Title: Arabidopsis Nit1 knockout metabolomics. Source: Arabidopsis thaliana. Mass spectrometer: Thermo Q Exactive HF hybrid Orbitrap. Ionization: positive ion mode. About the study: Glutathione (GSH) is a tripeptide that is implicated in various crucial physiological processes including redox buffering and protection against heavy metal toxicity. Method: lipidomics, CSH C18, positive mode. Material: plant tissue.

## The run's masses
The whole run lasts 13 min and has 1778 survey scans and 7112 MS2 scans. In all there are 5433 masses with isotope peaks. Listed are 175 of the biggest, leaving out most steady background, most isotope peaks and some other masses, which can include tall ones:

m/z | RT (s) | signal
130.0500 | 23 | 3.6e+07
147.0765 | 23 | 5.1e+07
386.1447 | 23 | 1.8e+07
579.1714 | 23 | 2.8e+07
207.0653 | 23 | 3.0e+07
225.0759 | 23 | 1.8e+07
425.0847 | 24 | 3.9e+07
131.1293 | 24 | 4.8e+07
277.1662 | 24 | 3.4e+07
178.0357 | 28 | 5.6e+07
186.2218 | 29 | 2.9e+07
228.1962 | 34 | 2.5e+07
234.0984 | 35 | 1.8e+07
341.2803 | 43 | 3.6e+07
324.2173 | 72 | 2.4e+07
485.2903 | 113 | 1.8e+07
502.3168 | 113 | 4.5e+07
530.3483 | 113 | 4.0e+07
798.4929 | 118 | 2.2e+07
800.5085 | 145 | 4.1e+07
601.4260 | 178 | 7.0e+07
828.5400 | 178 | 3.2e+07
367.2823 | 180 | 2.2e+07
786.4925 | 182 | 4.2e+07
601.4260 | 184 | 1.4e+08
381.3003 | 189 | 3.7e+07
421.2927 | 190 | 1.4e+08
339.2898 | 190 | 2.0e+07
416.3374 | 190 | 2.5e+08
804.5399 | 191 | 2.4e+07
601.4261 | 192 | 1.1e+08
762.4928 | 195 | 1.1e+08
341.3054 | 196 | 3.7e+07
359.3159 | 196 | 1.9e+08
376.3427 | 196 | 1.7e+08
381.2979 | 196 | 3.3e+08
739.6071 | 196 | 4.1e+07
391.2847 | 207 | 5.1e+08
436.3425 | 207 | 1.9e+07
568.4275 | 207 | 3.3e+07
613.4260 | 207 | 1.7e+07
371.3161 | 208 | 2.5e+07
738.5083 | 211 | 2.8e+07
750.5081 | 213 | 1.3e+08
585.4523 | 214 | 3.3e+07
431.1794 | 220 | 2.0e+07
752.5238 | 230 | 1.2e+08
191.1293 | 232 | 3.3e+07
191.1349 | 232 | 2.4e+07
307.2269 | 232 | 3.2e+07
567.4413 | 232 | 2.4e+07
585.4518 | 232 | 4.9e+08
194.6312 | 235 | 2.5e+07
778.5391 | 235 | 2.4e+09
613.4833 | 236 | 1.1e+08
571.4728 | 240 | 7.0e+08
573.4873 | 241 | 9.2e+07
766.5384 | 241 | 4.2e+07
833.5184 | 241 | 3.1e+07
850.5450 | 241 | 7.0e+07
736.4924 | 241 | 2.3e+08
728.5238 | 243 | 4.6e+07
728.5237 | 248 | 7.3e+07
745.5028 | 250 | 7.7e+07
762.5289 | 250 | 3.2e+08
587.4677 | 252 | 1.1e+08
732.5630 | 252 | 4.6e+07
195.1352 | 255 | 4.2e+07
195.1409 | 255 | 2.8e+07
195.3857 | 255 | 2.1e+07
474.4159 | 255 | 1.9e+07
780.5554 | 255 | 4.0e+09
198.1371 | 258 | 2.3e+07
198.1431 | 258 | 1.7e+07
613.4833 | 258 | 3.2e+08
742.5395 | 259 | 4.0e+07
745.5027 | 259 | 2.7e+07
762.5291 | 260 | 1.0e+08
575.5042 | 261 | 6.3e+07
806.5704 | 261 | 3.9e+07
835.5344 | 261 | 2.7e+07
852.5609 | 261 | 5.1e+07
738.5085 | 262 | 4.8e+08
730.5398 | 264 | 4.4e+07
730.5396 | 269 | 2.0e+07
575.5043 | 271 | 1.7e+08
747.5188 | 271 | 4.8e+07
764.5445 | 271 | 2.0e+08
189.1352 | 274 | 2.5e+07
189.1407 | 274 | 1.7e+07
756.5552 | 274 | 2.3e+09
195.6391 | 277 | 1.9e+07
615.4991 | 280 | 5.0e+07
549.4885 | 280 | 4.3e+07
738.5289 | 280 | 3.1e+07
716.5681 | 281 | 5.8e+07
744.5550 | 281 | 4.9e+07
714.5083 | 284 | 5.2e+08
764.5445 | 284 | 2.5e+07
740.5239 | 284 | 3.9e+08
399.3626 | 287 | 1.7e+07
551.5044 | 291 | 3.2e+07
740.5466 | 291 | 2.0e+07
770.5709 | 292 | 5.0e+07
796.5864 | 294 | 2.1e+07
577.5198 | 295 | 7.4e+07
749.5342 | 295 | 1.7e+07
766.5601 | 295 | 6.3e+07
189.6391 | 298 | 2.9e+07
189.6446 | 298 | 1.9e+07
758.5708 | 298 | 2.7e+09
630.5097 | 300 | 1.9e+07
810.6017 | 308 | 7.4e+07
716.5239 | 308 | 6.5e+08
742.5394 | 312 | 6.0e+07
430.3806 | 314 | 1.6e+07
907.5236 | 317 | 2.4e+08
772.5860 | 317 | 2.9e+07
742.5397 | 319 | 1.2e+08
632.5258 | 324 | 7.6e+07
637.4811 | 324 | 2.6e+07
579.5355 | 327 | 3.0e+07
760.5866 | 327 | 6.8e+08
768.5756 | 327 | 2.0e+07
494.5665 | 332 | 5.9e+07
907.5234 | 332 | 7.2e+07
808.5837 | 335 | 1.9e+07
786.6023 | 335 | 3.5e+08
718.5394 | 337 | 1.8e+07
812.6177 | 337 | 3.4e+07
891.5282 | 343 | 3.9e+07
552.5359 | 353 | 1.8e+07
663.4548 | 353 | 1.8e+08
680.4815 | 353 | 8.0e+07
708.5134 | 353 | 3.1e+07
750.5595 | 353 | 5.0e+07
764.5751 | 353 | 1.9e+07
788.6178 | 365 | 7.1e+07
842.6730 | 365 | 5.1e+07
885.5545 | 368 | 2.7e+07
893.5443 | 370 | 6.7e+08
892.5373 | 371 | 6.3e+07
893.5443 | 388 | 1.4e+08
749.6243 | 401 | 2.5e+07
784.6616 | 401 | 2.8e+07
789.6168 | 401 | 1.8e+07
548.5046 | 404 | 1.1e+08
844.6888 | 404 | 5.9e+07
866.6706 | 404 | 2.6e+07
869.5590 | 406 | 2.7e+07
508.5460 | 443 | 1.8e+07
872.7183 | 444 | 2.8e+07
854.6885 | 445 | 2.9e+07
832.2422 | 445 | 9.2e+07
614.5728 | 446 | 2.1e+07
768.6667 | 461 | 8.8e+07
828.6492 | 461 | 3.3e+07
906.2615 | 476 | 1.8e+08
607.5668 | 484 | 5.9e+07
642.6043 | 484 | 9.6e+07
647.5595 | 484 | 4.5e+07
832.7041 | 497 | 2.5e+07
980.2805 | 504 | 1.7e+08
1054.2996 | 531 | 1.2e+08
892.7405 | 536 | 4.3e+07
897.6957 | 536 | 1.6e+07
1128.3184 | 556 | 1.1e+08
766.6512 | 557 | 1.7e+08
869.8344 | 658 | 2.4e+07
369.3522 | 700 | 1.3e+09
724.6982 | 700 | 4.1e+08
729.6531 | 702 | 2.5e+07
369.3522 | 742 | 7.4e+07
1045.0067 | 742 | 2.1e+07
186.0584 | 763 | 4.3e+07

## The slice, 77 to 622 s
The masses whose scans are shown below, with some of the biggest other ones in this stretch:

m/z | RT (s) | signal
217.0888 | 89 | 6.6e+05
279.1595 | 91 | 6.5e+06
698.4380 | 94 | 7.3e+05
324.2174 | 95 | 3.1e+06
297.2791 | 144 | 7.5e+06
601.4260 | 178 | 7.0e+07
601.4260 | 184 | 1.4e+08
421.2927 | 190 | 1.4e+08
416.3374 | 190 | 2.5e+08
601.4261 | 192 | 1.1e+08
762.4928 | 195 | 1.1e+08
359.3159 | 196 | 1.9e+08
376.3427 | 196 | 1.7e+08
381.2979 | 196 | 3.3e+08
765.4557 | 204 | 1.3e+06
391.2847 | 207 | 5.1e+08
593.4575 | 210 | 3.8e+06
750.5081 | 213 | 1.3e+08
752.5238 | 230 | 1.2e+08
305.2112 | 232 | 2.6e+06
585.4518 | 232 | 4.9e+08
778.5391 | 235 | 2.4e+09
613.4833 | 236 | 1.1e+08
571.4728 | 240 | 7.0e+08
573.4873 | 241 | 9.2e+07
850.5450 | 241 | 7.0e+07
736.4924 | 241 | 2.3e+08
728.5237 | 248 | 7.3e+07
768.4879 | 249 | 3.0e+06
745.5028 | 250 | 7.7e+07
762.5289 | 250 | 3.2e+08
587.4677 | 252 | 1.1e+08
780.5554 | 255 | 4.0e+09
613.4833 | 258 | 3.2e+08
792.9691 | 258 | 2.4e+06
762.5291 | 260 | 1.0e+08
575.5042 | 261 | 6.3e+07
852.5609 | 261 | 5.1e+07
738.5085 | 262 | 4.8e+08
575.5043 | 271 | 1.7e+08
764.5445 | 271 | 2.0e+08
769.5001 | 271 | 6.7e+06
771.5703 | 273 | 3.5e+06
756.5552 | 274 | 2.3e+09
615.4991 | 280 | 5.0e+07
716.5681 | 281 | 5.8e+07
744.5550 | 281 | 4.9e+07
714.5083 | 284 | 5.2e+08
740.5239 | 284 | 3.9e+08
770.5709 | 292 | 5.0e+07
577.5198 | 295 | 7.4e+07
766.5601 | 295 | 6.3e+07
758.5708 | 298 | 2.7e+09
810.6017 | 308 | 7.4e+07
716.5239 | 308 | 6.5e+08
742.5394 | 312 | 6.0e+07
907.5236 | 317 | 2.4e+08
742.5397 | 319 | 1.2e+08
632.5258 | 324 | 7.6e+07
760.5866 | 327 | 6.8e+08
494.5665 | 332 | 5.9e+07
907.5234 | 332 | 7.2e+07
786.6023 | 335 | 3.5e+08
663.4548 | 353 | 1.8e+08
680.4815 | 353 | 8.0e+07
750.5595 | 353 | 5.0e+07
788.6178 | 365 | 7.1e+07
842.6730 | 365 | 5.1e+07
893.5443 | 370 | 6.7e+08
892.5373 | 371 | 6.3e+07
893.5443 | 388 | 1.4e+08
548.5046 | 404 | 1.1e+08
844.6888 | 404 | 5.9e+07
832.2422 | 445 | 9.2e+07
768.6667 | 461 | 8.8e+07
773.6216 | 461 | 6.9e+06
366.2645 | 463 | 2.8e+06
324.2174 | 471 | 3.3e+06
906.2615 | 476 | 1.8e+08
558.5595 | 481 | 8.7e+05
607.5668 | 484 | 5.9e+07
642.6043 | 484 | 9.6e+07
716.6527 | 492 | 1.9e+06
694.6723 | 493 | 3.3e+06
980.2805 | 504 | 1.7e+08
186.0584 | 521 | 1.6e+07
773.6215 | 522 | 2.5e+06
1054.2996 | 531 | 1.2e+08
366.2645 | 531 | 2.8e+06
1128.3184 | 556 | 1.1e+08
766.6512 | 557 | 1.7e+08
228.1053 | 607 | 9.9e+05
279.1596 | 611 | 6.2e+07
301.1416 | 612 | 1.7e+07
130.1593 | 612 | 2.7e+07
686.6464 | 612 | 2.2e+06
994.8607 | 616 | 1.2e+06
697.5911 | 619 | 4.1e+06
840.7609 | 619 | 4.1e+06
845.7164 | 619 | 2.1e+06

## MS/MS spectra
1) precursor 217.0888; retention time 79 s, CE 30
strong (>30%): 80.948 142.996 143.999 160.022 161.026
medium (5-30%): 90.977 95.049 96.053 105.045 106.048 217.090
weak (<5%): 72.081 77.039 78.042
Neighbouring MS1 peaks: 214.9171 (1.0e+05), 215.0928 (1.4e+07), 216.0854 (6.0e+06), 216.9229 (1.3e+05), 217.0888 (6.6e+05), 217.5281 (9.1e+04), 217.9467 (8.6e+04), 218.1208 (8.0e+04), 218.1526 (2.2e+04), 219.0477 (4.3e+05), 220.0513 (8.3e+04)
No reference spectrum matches. Formula: undetermined. Losses from the precursor: C4H8 to 161.026. Fragments with one fitting formula: 95.049 C6H7O+.

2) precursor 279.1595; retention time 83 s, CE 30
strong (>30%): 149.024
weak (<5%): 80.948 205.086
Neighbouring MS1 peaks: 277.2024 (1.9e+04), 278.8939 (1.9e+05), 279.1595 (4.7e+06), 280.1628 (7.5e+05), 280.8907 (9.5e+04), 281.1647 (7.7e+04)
[M+H]+ of C16H22O4; a weak lead is Dibutyl phthalate, CCCCOC(=O)c1ccccc1C(=O)OCCCC or something close to it. Class: Benzene and substituted derivatives.
Structure candidates for C16H22O4 [M+H]+, most likely first: Dibutyl phthalate, CCCCOC(=O)c1ccccc1C(=O)OCCCC (0.41) | Diisobutyl phthalate, CC(C)COC(=O)c1ccccc1C(=O)OCC(C)C (0.04) | Octyl hydrogen phthalate, CCCCCCCCOC(=O)c1ccccc1C(=O)O (0.04) | other (0.51)
Fragment ions: 149.024 C8H5O3+

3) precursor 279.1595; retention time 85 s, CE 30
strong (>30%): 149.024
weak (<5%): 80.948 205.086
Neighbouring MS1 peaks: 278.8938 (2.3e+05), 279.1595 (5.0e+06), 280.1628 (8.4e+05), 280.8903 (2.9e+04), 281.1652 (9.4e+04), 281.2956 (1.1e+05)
[M+H]+ of C16H22O4; a weak lead is Dibutyl phthalate, CCCCOC(=O)c1ccccc1C(=O)OCCCC or something close to it. Class: Benzene and substituted derivatives.
Structure candidates for C16H22O4 [M+H]+, most likely first: Dibutyl phthalate, CCCCOC(=O)c1ccccc1C(=O)OCCCC (0.41) | Diisobutyl phthalate, CC(C)COC(=O)c1ccccc1C(=O)OCC(C)C (0.04) | Octyl hydrogen phthalate, CCCCCCCCOC(=O)c1ccccc1C(=O)O (0.04) | other (0.51)
Fragment ions: 149.024 C8H5O3+

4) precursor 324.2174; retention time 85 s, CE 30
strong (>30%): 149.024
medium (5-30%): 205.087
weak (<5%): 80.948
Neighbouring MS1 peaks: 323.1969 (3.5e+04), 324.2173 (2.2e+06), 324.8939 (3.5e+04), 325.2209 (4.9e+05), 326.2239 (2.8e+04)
Ion C18H30NO4+, likely [M+NH4]+ of C18H26O4; structure open. Class: Benzene and substituted derivatives.
Structure candidates for C18H26O4 [M+NH4]+, most likely first: 1-O-butyl 2-O-hexyl benzene-1,2-dicarboxylate, CCCCCCOC(=O)c1ccccc1C(=O)OCCCC (0.12) | other (0.88)
Fragment ions: 149.024 C8H5O3+

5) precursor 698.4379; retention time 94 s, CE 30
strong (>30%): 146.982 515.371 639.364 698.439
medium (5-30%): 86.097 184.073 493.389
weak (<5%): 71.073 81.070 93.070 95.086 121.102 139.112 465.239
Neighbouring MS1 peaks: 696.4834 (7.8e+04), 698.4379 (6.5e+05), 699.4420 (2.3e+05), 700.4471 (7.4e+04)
Tentative composition C35H66NNaO9P+.
Fragment ions: 698.439 C35H66NNaO9P+ precursor | 639.364 C32H57NaO9P+ | 493.389 C30H53O5+ | 146.982 C2H5NaO4P+ | 86.097 C5H12N+

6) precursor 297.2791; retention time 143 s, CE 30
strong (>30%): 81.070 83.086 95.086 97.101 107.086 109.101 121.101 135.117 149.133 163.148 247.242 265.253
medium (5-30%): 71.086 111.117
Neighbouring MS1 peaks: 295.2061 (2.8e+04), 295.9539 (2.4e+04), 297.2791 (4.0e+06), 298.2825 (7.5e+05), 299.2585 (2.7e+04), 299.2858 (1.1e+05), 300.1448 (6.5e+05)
Ion C19H37O2+, likely [M+H]+ of C19H36O2; structure open. Class: Fatty Acyls.
Fragment ions: 265.253 C18H33O+ | 247.242 C18H31+ | 163.148 C12H19+ | 149.133 C11H17+ | 135.117 C10H15+ | 121.101 C9H13+ | 111.117 C8H15+ | 109.101 C8H13+ | 107.086 C8H11+ | 97.101 C7H13+ | 95.086 C7H11+ | 83.086 C6H11+ | 81.070 C6H9+ | 71.086 C5H11+

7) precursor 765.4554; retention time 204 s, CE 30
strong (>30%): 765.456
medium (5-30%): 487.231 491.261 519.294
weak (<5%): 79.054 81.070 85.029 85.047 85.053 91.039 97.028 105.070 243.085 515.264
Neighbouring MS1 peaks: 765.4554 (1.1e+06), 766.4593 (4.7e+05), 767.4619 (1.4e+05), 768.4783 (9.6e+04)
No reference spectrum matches. Formula: undetermined. Fragments with one fitting formula: 105.070 C8H9+, 97.028 C5H5O2+, 91.039 C3H7O3+, 85.029 C4H5O2+, 81.070 C6H9+, 79.054 C6H7+.

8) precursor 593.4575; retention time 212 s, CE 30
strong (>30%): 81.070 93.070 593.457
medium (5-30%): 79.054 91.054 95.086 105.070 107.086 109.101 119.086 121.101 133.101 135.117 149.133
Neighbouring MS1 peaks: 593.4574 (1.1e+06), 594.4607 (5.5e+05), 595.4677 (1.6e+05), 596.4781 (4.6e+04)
Ion C39H61O4+, likely [M+H-H2O]+ of C39H62O5; structure open.
Fragment ions: 593.457 C39H61O4+ precursor | 149.133 C11H17+ | 135.117 C10H15+ | 133.101 C10H13+ | 121.101 C9H13+ | 119.086 C9H11+ | 109.101 C8H13+ | 107.086 C8H11+ | 105.070 C8H9+ | 95.086 C7H11+ | 93.070 C7H9+ | 91.054 C7H7+ | 81.070 C6H9+ | 79.054 C6H7+

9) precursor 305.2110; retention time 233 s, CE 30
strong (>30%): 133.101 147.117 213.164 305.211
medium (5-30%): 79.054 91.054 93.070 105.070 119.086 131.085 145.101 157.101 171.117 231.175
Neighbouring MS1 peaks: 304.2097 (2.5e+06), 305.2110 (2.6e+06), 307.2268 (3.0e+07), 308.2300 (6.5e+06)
A weak lead: MG 16:4, C19H30O4, [M+H-H2O]+.
Fragment ions: 305.211 C19H29O3+ precursor | 231.175 C16H23O+ | 213.164 C16H21+ | 171.117 C13H15+ | 157.101 C12H13+ | 147.117 C11H15+ | 145.101 C11H13+ | 133.101 C10H13+ | 131.085 C10H11+ | 119.086 C9H11+ | 105.070 C8H9+ | 93.070 C7H9+ | 91.054 C7H7+ | 79.054 C6H7+

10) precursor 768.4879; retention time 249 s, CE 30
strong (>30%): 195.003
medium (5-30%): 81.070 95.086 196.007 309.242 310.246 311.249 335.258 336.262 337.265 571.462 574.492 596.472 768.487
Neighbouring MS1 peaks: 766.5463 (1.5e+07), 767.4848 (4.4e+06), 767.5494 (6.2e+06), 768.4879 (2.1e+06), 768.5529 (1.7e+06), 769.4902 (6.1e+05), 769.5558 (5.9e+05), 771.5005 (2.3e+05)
Tentative composition C40H73NaO10P+.

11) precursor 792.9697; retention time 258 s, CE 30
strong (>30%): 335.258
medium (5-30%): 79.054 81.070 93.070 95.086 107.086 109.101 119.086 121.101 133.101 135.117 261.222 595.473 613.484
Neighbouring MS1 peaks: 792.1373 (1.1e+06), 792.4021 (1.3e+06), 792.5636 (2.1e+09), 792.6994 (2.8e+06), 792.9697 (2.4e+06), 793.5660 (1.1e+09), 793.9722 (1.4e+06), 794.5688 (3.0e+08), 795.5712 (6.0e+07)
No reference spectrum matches. Formula: undetermined. Fragments with one fitting formula: 135.117 C10H15+, 133.101 C10H13+, 121.101 C9H13+, 119.086 C9H11+, 109.101 C8H13+, 107.086 C8H11+, 95.086 C7H11+, 93.070 C7H9+, 81.070 C6H9+, 79.054 C6H7+. The spectrum may be mixed.

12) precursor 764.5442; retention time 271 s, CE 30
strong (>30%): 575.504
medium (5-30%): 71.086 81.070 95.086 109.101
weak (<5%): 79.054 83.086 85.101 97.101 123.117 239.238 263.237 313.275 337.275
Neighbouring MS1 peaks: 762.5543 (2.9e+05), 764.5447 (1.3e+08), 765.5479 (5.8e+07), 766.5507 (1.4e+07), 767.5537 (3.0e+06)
Lipid: PG 34:2 (C40H75O10P, [M+NH4]+).
Fragment ions: 575.504 C37H67O4+ | 109.101 C8H13+ | 95.086 C7H11+ | 83.086 C6H11+ | 81.070 C6H9+ | 71.086 C5H11+

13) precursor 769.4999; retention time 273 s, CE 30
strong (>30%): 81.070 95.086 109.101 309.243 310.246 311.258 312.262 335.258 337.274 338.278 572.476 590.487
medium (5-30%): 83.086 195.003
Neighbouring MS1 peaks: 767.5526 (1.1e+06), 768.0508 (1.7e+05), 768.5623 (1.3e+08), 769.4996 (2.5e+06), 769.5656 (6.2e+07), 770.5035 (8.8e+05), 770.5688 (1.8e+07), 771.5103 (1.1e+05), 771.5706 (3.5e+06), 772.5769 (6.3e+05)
Elutes with scan 12, and the two masses fit one molecule, C40H75O10P, as [M+NH4]+ there and [M+Na]+ here. The ion is then C40H75NaO10P+.
Fragment ions: 337.274 C21H37O3+ | 335.258 C21H35O3+ | 311.258 C19H35O3+ | 309.243 C19H33O3+ | 195.003 C3H9NaO6P+ | 109.101 C8H13+ | 95.086 C7H11+ | 83.086 C6H11+ | 81.070 C6H9+

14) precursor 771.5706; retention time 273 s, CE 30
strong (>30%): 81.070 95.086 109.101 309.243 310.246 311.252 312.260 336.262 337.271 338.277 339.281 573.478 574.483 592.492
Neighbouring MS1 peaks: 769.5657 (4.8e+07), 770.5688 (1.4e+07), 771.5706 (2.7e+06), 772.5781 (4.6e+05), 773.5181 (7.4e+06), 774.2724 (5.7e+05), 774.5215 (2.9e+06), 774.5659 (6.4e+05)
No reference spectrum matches. Formula: undetermined. Fragments with one fitting formula: 109.101 C8H13+, 95.086 C7H11+, 81.070 C6H9+.

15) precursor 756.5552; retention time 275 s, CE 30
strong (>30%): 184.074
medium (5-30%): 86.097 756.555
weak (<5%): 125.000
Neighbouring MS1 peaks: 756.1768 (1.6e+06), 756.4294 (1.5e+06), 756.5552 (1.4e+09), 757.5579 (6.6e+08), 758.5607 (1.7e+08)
Ion C42H79NO8P+, likely [M+H]+ of C42H78NO8P; structure open. Class: Glycerophospholipids.
Fragment ions: 756.555 C42H79NO8P+ precursor | 184.074 C5H15NO4P+ | 125.000 C2H6O4P+ | 86.097 C5H12N+

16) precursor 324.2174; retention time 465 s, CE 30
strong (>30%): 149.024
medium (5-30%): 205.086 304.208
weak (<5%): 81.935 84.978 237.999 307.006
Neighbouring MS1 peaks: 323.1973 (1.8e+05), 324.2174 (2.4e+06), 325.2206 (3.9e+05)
Ion C18H30NO4+, likely [M+NH4]+ of C18H26O4; structure open. Class: Benzene and substituted derivatives.
Structure candidates for C18H26O4 [M+NH4]+, most likely first: 1-O-butyl 2-O-hexyl benzene-1,2-dicarboxylate, CCCCCCOC(=O)c1ccccc1C(=O)OCCCC (0.12) | other (0.88)
Fragment ions: 149.024 C8H5O3+

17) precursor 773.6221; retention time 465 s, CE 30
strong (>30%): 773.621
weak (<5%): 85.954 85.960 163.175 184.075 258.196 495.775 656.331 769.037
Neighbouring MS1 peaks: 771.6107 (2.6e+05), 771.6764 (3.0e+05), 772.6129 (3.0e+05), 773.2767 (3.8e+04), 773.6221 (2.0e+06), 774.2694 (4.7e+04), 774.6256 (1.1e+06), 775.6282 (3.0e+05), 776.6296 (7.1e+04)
Tentative composition C53H82NaO2+. Another ion of the same compound would help confirm this.

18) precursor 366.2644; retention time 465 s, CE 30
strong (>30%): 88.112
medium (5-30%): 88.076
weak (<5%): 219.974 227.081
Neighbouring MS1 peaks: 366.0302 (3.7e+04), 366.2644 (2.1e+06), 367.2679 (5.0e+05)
Tentative composition C21H36NO4+.
Fragment ions: 88.112 C5H14N+ | 88.076 C4H10NO+

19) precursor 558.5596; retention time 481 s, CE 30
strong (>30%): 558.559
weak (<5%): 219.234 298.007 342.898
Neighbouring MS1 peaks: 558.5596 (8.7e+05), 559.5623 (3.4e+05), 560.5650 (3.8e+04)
Tentative composition C36H73NNaO+. Another ion of the same compound would help confirm this.

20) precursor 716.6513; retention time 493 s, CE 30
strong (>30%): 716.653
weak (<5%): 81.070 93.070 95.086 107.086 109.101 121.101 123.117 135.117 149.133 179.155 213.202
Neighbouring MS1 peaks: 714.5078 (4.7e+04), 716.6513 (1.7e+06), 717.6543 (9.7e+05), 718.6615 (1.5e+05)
A weak lead: Cer 44:1;O3, C44H87NO4, [M+Na]+. Another ion of the same compound would help confirm this.
Fragment ions: 716.653 C44H87NNaO4+ precursor | 149.133 C11H17+ | 135.117 C10H15+ | 123.117 C9H15+ | 121.101 C9H13+ | 109.101 C8H13+ | 107.086 C8H11+ | 95.086 C7H11+ | 93.070 C7H9+ | 81.070 C6H9+

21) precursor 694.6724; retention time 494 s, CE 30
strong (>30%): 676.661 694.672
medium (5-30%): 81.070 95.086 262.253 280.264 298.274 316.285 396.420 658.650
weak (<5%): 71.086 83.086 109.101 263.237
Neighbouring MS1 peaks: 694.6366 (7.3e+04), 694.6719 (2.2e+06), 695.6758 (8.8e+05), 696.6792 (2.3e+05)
Comes out with scan 20, and together they fit one molecule, C44H87NO4, as [M+Na]+ there and [M+H]+ here. Probably Cer 44:1;O3, C44H87NO4, as [M+H]+.
Fragment ions: 694.672 C44H88NO4+ precursor | 676.661 C44H86NO3+ | 658.650 C44H84NO2+ | 396.420 C26H54NO+ | 316.285 C18H38NO3+ | 298.274 C18H36NO2+ | 280.264 C18H34NO+ | 262.253 C18H32N+ | 109.101 C8H13+ | 95.086 C7H11+ | 81.070 C6H9+

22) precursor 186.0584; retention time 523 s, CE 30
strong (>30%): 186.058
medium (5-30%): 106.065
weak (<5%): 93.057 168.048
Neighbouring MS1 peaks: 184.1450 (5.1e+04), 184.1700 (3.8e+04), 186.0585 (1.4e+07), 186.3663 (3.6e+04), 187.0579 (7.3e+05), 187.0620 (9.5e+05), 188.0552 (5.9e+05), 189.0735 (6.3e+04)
Tentative composition C8H12NO2S+. This spectrum alone may not be enough to confirm it.
Fragment ions: 186.058 C8H12NO2S+ precursor | 168.048 C8H10NOS+ | 106.065 C7H8N+ | 93.057 C6H7N+•

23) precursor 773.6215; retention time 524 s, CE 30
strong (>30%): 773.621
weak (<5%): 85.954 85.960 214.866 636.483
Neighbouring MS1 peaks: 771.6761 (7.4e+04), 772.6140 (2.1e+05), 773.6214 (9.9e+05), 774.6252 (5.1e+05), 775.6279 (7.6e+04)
Tentative composition C53H82NaO2+. Another ion of the same compound would help confirm this.

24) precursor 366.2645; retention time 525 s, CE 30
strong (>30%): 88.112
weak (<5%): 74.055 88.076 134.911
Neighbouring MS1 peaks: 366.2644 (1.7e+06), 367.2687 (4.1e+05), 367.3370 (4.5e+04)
Tentative composition C21H36NO4+.
Fragment ions: 88.112 C5H14N+

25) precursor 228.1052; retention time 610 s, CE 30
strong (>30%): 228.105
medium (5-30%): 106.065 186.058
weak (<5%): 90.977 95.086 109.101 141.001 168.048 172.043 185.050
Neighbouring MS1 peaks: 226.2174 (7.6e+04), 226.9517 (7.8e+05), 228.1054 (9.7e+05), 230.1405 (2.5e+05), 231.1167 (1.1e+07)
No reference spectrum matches. Candidate ion formulas, none certain: C11H18NO2S+, score 0.53. The first would be C11H17NO2S as [M+H]+. Assuming C11H18NO2S+: peaks explained: 186.058 C8H12NO2S+, 172.043 C7H10NO2S+, 168.048 C8H10NOS+, 141.001 C6H5O2S+, 109.101 C8H13+, 106.065 C7H8N+, 95.086 C7H11+. Losses from the precursor: C3H6 to 186.058.

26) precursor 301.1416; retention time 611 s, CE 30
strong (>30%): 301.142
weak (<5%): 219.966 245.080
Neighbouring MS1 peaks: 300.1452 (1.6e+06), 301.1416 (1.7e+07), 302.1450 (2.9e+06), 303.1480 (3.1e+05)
Tentative composition C16H22NaO4+.

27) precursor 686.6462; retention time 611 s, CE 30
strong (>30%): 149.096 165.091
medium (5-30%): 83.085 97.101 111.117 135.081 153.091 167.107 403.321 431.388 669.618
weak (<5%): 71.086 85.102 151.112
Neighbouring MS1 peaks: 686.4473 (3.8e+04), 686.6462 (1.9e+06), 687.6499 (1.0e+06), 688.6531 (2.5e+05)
[M+NH4]+ of C45H80O3; a weak lead is CCCCCCCCCCCCCCCC(=O)Oc1c(C)c(C)c2c(c1C)CCC(C)(CCCC(C)CCCC(C)CCCC(C)C)O2 or something close to it. Class: Prenol lipids.
Fragment ions: 669.618 C45H81O3+ | 431.388 C29H51O2+ | 403.321 C26H43O3+ | 167.107 C10H15O2+ | 165.091 C10H13O2+ | 153.091 C9H13O2+ | 149.096 C10H13O+ | 135.081 C9H11O+ | 111.117 C8H15+ | 97.101 C7H13+ | 85.102 C6H13+ | 83.085 C6H11+ | 71.086 C5H11+

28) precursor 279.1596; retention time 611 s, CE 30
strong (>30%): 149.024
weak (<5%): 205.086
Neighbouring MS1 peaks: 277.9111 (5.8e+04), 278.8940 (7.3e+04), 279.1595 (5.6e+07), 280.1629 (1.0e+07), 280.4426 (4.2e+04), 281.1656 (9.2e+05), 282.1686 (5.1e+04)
[M+H]+ of C16H22O4; a weak lead is Dibutyl phthalate, CCCCOC(=O)c1ccccc1C(=O)OCCCC or something close to it. Class: Benzene and substituted derivatives.
Structure candidates for C16H22O4 [M+H]+, most likely first: Dibutyl phthalate, CCCCOC(=O)c1ccccc1C(=O)OCCCC (0.47) | Diisobutyl phthalate, CC(C)COC(=O)c1ccccc1C(=O)OCC(C)C (0.06) | Octyl hydrogen phthalate, CCCCCCCCOC(=O)c1ccccc1C(=O)O (0.05) | other (0.42)
Fragment ions: 149.024 C8H5O3+

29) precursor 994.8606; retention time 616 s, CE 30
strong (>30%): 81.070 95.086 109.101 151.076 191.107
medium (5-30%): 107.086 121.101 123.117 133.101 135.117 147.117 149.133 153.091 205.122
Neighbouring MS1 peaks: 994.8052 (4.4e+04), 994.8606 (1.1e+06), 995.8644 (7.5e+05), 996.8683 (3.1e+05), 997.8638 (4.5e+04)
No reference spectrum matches. Formula: undetermined. Fragments with one fitting formula: 153.091 C9H13O2+, 151.076 C9H11O2+, 149.133 C11H17+, 147.117 C11H15+, 135.117 C10H15+, 133.101 C10H13+, 123.117 C9H15+, 121.101 C9H13+, 109.101 C8H13+, 107.086 C8H11+, 95.086 C7H11+, 81.070 C6H9+.

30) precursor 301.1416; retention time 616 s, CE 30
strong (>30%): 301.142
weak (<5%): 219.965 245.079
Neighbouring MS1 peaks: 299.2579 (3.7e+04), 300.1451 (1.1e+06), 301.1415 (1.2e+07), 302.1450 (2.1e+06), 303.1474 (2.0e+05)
Tentative composition C16H22NaO4+.

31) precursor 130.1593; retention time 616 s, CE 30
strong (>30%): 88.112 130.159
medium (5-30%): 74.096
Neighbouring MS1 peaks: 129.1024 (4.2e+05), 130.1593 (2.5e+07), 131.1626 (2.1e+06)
Composition C8H20N+; not identified further. Class: Organonitrogen compounds.
Fragment ions: 130.159 C8H20N+ precursor | 88.112 C5H14N+ | 74.096 C4H12N+

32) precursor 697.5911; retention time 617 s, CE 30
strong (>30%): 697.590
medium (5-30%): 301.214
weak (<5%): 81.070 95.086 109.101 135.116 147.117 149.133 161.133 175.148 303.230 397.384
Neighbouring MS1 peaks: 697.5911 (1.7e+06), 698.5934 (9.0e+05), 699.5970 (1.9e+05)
Ion C47H78NaO2+, likely [M+Na]+ of C47H78O2; structure open. Class: Steroids and steroid derivatives.
Fragment ions: 697.590 C47H78NaO2+ precursor | 397.384 C29H49+ | 301.214 C18H30NaO2+ | 175.148 C13H19+ | 161.133 C12H17+ | 147.117 C11H15+ | 135.116 C10H15+ | 109.101 C8H13+ | 95.086 C7H11+

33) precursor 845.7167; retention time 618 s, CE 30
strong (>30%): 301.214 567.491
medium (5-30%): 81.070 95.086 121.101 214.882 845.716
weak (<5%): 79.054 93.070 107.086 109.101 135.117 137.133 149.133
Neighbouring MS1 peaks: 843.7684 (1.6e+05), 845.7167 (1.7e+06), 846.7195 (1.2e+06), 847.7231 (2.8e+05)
Tentative composition C58H94NaO2+. Another ion of the same compound would help confirm this.
Fragment ions: 845.716 C58H94NaO2+ precursor | 301.214 C18H30NaO2+ | 121.101 C9H13+ | 109.101 C8H13+ | 107.086 C8H11+ | 95.086 C7H11+ | 81.070 C6H9+

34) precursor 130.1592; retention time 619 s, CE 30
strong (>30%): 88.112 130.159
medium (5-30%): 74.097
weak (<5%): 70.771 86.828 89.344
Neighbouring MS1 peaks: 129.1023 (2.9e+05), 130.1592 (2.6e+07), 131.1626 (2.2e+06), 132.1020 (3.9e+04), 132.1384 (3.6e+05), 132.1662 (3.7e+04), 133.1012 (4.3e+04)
Composition C8H20N+; not identified further. Class: Organonitrogen compounds.
Fragment ions: 130.159 C8H20N+ precursor | 88.112 C5H14N+ | 74.097 C4H12N+

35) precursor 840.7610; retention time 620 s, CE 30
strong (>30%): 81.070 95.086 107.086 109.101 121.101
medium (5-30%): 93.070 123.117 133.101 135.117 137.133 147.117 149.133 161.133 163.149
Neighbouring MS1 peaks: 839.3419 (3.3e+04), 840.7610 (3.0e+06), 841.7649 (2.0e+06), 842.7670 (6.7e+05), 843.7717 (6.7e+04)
Ion C58H98NO2+, likely [M+NH4]+ of C58H94O2; structure open.
Fragment ions: 163.149 C12H19+ | 161.133 C12H17+ | 149.133 C11H17+ | 147.117 C11H15+ | 137.133 C10H17+ | 135.117 C10H15+ | 133.101 C10H13+ | 123.117 C9H15+ | 121.101 C9H13+ | 109.101 C8H13+ | 107.086 C8H11+ | 95.086 C7H11+ | 93.070 C7H9+ | 81.070 C6H9+

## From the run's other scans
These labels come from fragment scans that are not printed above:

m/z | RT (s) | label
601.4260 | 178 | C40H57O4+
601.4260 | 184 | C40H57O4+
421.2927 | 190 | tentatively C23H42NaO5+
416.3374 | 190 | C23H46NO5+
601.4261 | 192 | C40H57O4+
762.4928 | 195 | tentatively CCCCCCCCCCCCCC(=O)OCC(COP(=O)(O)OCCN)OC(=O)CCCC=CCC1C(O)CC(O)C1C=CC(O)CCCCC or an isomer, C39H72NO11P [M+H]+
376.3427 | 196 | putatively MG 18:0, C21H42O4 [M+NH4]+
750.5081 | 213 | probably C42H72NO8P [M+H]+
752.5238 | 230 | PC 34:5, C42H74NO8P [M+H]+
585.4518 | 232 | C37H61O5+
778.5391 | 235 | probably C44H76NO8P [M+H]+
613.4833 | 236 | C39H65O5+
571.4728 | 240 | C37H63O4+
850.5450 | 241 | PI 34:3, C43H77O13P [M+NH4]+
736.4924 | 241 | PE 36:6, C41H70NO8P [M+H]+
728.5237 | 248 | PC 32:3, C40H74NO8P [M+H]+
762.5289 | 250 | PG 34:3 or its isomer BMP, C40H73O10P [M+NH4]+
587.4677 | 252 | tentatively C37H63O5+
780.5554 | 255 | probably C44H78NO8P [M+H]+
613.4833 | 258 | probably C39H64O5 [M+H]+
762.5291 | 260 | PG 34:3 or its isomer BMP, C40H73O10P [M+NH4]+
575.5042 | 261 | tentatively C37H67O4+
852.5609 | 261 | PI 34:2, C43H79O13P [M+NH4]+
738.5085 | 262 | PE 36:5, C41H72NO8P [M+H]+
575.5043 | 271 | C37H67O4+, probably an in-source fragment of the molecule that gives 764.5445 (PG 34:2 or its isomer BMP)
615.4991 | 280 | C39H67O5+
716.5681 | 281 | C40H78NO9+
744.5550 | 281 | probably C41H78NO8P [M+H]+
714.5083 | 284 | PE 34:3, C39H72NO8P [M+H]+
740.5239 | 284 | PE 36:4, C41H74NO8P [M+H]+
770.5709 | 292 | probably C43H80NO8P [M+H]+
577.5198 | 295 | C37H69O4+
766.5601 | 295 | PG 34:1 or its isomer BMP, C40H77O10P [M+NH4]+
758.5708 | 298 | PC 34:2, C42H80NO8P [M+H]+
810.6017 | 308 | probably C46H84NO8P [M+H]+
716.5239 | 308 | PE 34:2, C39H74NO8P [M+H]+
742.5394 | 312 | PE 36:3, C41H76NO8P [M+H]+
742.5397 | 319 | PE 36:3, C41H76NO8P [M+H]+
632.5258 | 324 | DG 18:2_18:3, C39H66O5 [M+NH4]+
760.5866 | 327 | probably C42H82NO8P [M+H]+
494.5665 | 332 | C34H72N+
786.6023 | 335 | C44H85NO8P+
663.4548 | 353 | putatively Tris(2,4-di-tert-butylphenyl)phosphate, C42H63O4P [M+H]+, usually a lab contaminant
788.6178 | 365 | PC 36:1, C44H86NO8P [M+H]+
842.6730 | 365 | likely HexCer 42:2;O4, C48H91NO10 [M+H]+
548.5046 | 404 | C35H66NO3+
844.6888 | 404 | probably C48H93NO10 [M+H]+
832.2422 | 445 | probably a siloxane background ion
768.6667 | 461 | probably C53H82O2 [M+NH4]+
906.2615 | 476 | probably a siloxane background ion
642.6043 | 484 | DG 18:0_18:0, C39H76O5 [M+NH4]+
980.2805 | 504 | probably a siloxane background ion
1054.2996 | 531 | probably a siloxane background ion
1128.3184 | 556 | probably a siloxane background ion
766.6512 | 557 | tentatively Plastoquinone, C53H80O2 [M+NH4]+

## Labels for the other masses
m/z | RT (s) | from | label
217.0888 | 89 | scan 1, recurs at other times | no label (perhaps background, or a peak's tail)
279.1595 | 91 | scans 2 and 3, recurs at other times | tentatively Dibutyl phthalate or an isomer, C16H22O4 [M+H]+, usually a lab contaminant (perhaps background, or a peak's tail)
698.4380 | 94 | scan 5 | tentatively C35H66NNaO9P+
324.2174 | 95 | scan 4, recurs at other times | probably C18H26O4 [M+NH4]+ (perhaps background, or a peak's tail)
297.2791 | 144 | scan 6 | probably C19H36O2 [M+H]+
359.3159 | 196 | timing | probably [M+H]+ of the molecule that gives 376.3427 (putatively MG 18:0)
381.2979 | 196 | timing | probably [M+Na]+ of the molecule that gives 376.3427 (putatively MG 18:0)
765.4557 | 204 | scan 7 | no label
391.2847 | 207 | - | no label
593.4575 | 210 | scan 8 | probably C39H62O5 [M+H-H2O]+
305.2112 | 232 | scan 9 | tentatively MG 16:4, C19H30O4 [M+H-H2O]+
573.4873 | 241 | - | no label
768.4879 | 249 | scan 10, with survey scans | probably an isotope peak of 767.4843
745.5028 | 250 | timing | probably [M+H]+ of the molecule that gives 762.5289 (PG 34:3 or its isomer BMP)
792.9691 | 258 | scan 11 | no label
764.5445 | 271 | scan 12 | PG 34:2 or its isomer BMP, C40H75O10P [M+NH4]+
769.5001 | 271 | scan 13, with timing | probably [M+Na]+ of the molecule that gives 764.5445 (PG 34:2 or its isomer BMP)
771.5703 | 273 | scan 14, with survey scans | probably an isotope peak of 768.5623
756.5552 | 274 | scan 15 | probably C42H78NO8P [M+H]+
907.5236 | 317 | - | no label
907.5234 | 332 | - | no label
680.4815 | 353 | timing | probably [M+NH4]+ of the molecule that gives 663.4548 (putatively Tris(2,4-di-tert-butylphenyl)phosphate), usually a lab contaminant
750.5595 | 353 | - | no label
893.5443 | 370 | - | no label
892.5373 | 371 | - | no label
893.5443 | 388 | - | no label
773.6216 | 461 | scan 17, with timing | probably [M+Na]+ of the molecule that gives 768.6667 (C53H82O2)
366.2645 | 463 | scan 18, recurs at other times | tentatively C21H36NO4+ (perhaps background, or a peak's tail)
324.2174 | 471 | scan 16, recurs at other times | probably C18H26O4 [M+NH4]+ (perhaps background, or a peak's tail)
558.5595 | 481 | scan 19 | tentatively C36H73NNaO+
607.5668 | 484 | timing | probably [M+H-H2O]+ of the molecule that gives 642.6043 (DG 18:0_18:0)
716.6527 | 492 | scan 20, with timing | probably [M+Na]+ of the molecule that gives 694.6723 (likely Cer 44:1;O3)
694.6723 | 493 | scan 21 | likely Cer 44:1;O3, C44H87NO4 [M+H]+
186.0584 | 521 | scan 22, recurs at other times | tentatively C8H12NO2S+ (perhaps background, or a peak's tail)
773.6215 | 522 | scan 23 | tentatively C53H82NaO2+
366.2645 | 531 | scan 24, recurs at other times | tentatively C21H36NO4+ (perhaps background, or a peak's tail)
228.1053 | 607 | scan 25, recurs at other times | no label (perhaps background, or a peak's tail)
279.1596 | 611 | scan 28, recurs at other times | tentatively Dibutyl phthalate or an isomer, C16H22O4 [M+H]+, usually a lab contaminant (perhaps background, or a peak's tail)
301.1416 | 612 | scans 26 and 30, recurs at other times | tentatively C16H22NaO4+ (perhaps background, or a peak's tail)
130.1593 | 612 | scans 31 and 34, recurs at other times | C8H20N+ (perhaps background, or a peak's tail)
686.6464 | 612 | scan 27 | tentatively CCCCCCCCCCCCCCCC(=O)Oc1c(C)c(C)c2c(c1C)CCC(C)(CCCC(C)CCCC(C)CCCC(C)C)O2 or an isomer, C45H80O3 [M+NH4]+
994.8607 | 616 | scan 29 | no label
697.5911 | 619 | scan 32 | probably C47H78O2 [M+Na]+
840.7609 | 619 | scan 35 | probably C58H94O2 [M+NH4]+
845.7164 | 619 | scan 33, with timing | probably [M+Na]+ of the molecule that gives 840.7609 (C58H94O2)

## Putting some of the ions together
- At 196 s, 3 masses probably come from one molecule, putatively MG 18:0 (C21H42O4): 376.3427 [M+NH4]+, 359.3159 [M+H]+ and 381.2979 [M+Na]+.
- At 250 s, 2 masses probably come from one molecule, PG 34:3 or its isomer BMP (C40H73O10P): 762.5289 [M+NH4]+ and 745.5028 [M+H]+.
- At 271 s, 3 masses probably come from one molecule, PG 34:2 or its isomer BMP (C40H75O10P): 764.5445 [M+NH4]+, 769.5001 [M+Na]+ and 575.5043 fragment.
- At 353 s, 2 masses probably come from one molecule, putatively Tris(2,4-di-tert-butylphenyl)phosphate (C42H63O4P), usually a lab contaminant: 663.4548 [M+H]+ and 680.4815 [M+NH4]+.
- At 461 s, 2 masses probably come from one molecule, C53H82O2: 768.6667 [M+NH4]+ and 773.6216 [M+Na]+.
- At 484 s, 2 masses probably come from one molecule, DG 18:0_18:0 (C39H76O5): 642.6043 [M+NH4]+ and 607.5668 [M+H-H2O]+.
- At 493 s, 2 masses probably come from one molecule, likely Cer 44:1;O3 (C44H87NO4): 694.6723 [M+H]+ and 716.6527 [M+Na]+.
- At 619 s, 2 masses probably come from one molecule, C58H94O2: 840.7609 [M+NH4]+ and 845.7164 [M+Na]+.